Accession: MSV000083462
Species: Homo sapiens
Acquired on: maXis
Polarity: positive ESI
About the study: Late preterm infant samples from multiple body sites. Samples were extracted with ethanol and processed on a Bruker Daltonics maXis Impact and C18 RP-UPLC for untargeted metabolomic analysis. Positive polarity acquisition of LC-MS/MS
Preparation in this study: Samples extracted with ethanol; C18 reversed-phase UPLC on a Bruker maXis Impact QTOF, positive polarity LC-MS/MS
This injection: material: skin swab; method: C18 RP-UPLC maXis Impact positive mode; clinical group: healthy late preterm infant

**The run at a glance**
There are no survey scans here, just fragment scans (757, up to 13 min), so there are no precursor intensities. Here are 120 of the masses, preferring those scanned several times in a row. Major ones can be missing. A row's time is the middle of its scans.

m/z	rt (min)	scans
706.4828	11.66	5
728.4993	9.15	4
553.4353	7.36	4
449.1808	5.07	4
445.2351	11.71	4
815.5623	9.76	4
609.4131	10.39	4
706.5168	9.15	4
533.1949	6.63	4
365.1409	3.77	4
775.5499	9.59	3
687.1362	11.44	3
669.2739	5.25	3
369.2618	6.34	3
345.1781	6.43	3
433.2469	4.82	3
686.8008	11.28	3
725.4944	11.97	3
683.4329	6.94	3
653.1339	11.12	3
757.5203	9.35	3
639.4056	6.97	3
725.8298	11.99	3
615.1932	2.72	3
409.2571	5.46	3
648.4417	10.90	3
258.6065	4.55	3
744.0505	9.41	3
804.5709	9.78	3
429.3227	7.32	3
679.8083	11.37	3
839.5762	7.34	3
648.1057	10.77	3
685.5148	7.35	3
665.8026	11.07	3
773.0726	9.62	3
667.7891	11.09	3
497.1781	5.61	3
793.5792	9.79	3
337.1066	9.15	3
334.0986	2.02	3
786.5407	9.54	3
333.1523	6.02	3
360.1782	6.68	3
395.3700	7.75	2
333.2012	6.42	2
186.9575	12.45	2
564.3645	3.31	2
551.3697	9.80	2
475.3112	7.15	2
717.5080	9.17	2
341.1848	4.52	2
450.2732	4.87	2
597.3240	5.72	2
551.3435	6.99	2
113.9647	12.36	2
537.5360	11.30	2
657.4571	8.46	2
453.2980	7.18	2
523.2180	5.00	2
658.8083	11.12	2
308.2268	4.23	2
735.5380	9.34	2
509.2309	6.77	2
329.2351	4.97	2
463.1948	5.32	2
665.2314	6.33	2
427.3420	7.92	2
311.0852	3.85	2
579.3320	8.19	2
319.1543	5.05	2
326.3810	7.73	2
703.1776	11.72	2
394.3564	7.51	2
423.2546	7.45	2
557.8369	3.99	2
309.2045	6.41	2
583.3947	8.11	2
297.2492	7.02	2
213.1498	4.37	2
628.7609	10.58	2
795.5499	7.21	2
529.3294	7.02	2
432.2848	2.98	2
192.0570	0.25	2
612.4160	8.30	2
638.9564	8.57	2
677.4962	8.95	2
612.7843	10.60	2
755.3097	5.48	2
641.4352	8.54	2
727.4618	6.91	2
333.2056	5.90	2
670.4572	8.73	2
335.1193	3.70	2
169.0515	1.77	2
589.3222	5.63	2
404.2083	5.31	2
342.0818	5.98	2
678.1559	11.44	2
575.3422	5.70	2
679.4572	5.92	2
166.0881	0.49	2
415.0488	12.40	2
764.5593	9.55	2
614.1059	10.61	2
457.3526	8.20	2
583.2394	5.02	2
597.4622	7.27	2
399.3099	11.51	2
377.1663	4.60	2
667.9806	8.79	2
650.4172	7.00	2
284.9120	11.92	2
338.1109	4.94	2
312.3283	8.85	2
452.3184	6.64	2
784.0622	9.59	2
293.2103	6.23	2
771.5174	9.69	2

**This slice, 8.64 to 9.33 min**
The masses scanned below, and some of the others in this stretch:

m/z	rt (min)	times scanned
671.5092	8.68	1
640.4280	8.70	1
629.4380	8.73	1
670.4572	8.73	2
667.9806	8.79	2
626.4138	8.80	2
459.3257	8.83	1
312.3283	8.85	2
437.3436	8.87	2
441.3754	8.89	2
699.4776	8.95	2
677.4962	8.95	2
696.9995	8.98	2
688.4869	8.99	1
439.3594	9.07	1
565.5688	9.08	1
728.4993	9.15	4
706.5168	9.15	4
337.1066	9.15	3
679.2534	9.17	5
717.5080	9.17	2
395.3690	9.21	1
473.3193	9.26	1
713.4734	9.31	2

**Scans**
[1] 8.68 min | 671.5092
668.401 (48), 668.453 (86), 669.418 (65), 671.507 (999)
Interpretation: Ion formula probably C37H72N2O6P+. A better scan would help confirm this.

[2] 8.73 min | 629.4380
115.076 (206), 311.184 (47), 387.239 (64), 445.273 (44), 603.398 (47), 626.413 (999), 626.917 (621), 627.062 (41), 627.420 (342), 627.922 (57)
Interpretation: Ion formula probably C36H62NaO7+. A better scan would help confirm this.

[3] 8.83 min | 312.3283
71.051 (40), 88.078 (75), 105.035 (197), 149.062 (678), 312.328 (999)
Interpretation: Composition C20H42NO+; not identified further. A better scan would help confirm this.

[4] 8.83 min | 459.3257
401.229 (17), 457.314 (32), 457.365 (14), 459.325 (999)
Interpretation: Ion formula probably C30H44NaO2+. Another ion of the same compound would help confirm this.

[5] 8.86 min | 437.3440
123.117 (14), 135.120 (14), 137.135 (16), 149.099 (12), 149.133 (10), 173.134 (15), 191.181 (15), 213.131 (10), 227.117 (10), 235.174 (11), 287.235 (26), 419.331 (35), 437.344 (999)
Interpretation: Ion formula probably C30H45O2+.
Peak assignments:
- 123.117 C9H15+
- 149.133 C11H17+
- 173.134 C13H17+
- 191.181 C14H23+
- 287.235 C20H31O+
- 419.331 C30H43O+ loss of H2O
- 437.344 C30H45O2+ precursor

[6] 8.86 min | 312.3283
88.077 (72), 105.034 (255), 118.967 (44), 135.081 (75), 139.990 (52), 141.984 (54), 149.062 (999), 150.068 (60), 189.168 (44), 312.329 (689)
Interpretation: Composition C20H42NO+; not identified further. A better scan would help confirm this. Much of the strong signal is not assigned to this ion.

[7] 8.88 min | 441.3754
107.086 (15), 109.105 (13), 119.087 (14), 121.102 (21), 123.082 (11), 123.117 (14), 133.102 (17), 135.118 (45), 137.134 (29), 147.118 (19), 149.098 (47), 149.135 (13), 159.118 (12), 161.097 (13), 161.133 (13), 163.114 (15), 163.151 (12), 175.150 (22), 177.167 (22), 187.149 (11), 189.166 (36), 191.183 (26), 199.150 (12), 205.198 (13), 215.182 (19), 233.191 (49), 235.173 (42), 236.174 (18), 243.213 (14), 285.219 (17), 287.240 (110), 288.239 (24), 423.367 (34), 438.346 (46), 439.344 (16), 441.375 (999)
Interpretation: Likely formula C30H48O2 ([M+H]+, ion C30H49O2+). A better scan would help confirm this.
Structure candidates for C30H48O2 [M+H]+, most likely first:
- 11-oxo-alpha-amyrin, CC1CCC2(C)CCC3(C)C(=CC(=O)C4C5(C)CCC(O)C(C)(C)C5CCC43C)C2C1C, p=0.12
- 11-oxo-beta-amyrin, CC1(C)CCC2(C)CCC3(C)C(=CC(=O)C4C5(C)CCC(O)C(C)(C)C5CCC43C)C2C1, p=0.10
- other, p=0.78
Peak assignments:
- 107.086 C8H11+
- 119.087 C9H11+
- 121.102 C9H13+
- 123.082 C8H11O+
- 123.117 C9H15+
- 133.102 C10H13+
- 135.118 C10H15+
- 137.134 C10H17+
- 147.118 C11H15+
- 149.098 C10H13O+
- 159.118 C12H15+
- 161.097 C11H13O+
- 161.133 C12H17+
- 175.150 C13H19+
- 187.149 C14H19+
- 189.166 C14H21+
- 199.150 C15H19+
- 215.182 C16H23+
- 233.191 C16H25O+
- 243.213 C18H27+
- 285.219 C20H29O+
- 287.240 C20H31O+
- 423.367 C30H47O+ loss of H2O
- 441.375 C30H49O2+ precursor

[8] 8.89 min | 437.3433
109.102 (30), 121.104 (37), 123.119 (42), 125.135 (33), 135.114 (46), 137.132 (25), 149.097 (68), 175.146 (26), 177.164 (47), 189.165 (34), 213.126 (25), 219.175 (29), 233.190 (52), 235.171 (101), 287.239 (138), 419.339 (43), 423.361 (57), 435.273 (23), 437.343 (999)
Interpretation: Composition C30H45O2+; not identified further. A better scan would help confirm this.
Peak assignments:
- 109.102 C8H13+
- 137.132 C10H17+
- 149.097 C10H13O+
- 177.164 C13H21+
- 189.165 C14H21+
- 213.126 C15H17O+
- 219.175 C15H23O+
- 233.190 C16H25O+
- 235.171 C15H23O2+
- 287.239 C20H31O+
- 437.343 C30H45O2+ precursor

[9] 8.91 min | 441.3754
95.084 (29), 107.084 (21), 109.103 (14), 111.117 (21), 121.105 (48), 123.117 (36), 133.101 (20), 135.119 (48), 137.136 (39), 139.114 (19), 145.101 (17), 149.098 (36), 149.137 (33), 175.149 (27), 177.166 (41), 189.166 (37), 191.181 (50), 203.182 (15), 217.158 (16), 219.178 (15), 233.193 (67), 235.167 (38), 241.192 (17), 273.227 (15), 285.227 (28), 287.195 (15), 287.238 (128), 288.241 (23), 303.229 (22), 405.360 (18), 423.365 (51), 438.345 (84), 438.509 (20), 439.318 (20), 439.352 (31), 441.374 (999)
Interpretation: Likely formula C30H48O2 ([M+H]+, ion C30H49O2+). A better scan would help confirm this.
Structure candidates for C30H48O2 [M+H]+, most likely first:
- 11-oxo-alpha-amyrin, CC1CCC2(C)CCC3(C)C(=CC(=O)C4C5(C)CCC(O)C(C)(C)C5CCC43C)C2C1C, p=0.12
- 11-oxo-beta-amyrin, CC1(C)CCC2(C)CCC3(C)C(=CC(=O)C4C5(C)CCC(O)C(C)(C)C5CCC43C)C2C1, p=0.10
- other, p=0.78
Peak assignments:
- 95.084 C7H11+
- 107.084 C8H11+
- 109.103 C8H13+
- 111.117 C8H15+
- 123.117 C9H15+
- 133.101 C10H13+
- 135.119 C10H15+
- 145.101 C11H13+
- 149.098 C10H13O+
- 175.149 C13H19+
- 177.166 C13H21+
- 189.166 C14H21+
- 191.181 C14H23+
- 203.182 C15H23+
- 217.158 C15H21O+
- 233.193 C16H25O+
- 235.167 C15H23O2+
- 287.238 C20H31O+
- 423.365 C30H47O+ loss of H2O
- 441.374 C30H49O2+ precursor

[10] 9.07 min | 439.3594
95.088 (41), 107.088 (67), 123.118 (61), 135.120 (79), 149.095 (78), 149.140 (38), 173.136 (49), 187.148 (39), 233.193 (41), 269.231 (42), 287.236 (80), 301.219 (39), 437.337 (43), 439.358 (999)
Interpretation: Ion formula probably C30H47O2+.

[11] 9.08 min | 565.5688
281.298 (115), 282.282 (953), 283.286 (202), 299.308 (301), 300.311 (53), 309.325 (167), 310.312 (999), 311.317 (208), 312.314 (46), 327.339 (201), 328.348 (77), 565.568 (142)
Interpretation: Likely N-[2-(hexadecanoylamino)ethyl]octadecanamide, CCCCCCCCCCCCCCCCCC(=O)NCCNC(=O)CCCCCCCCCCCCCCC or a close isomer (C36H72N2O2, [M+H]+). Likely class: Fatty Acyls.
Peak assignments:
- 281.298 C18H37N2+
- 282.282 C18H36NO+
- 299.308 C18H39N2O+
- 309.325 C20H41N2+
- 310.312 C20H40NO+
- 327.339 C20H43N2O+
- 565.568 C36H73N2O2+ precursor

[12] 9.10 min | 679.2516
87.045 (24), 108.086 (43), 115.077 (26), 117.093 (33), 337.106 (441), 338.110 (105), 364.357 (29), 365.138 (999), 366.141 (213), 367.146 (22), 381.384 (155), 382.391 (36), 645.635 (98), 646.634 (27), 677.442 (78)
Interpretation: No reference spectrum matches. No formula scored well.

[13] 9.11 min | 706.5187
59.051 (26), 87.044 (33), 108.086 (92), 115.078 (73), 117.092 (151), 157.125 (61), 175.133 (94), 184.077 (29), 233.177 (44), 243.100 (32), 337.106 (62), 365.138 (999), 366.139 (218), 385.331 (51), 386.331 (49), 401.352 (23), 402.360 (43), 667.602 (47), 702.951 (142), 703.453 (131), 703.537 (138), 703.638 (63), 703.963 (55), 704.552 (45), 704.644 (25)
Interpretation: Ion formula probably C41H73NO6P+. Another ion of the same compound would help confirm this.

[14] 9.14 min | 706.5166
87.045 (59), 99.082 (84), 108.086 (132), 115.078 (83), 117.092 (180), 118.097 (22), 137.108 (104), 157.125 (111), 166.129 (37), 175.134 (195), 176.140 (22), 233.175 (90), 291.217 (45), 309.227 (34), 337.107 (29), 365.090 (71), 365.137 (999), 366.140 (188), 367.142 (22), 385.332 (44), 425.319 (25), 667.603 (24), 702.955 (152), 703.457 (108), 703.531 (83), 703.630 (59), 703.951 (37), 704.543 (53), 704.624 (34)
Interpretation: Ion formula probably C41H73NO6P+. Another ion of the same compound would help confirm this.

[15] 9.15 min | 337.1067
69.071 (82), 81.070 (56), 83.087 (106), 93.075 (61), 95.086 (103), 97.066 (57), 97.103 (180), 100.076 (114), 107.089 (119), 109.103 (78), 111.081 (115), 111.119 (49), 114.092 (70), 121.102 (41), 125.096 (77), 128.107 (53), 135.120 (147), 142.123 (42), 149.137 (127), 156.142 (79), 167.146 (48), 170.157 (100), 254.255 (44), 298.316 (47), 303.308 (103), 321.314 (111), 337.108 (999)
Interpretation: Ion formula probably C18H18NaO5+. A better scan would help confirm this.

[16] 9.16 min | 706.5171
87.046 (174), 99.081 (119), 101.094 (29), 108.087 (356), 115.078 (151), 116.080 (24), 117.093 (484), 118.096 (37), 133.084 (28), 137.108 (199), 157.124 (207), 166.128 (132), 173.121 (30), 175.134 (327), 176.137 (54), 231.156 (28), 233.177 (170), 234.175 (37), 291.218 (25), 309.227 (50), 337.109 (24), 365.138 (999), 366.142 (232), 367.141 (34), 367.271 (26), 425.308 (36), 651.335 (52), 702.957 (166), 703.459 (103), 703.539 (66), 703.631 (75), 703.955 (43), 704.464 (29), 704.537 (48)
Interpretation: Ion formula probably C41H73NO6P+. Another ion of the same compound would help confirm this.

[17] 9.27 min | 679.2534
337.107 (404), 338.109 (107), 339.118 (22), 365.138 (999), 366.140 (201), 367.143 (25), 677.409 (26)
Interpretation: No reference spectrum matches. Tentative formulas, best first: C40H39O10+ 0.14.

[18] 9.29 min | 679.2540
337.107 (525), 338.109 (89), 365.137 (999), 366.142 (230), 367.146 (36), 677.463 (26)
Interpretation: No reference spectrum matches. Tentative formulas, best first: C40H39O10+ 0.15.

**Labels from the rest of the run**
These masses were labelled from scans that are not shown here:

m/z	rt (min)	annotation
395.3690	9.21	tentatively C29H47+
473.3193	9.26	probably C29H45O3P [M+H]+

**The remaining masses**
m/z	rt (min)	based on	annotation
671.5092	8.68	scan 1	tentatively C37H72N2O6P+
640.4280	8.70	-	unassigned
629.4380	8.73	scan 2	tentatively C36H62NaO7+
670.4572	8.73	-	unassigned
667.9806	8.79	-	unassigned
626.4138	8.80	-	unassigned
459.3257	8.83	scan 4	tentatively C30H44NaO2+
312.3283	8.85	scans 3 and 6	probably C20H42NO+
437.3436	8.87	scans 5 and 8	tentatively C30H45O2+
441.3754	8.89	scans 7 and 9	probably C30H48O2 [M+H]+
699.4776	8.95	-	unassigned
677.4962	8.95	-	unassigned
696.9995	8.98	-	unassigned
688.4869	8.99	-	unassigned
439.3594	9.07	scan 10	tentatively C30H47O2+
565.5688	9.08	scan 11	likely N-[2-(hexadecanoylamino)ethyl]octadecanamide or an isomer, C36H72N2O2 [M+H]+, usually a lab contaminant
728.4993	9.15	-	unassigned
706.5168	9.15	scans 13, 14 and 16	tentatively C41H73NO6P+
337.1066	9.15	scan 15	tentatively C18H18NaO5+
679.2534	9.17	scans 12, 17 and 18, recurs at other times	unassigned (perhaps background, or a peak's tail)
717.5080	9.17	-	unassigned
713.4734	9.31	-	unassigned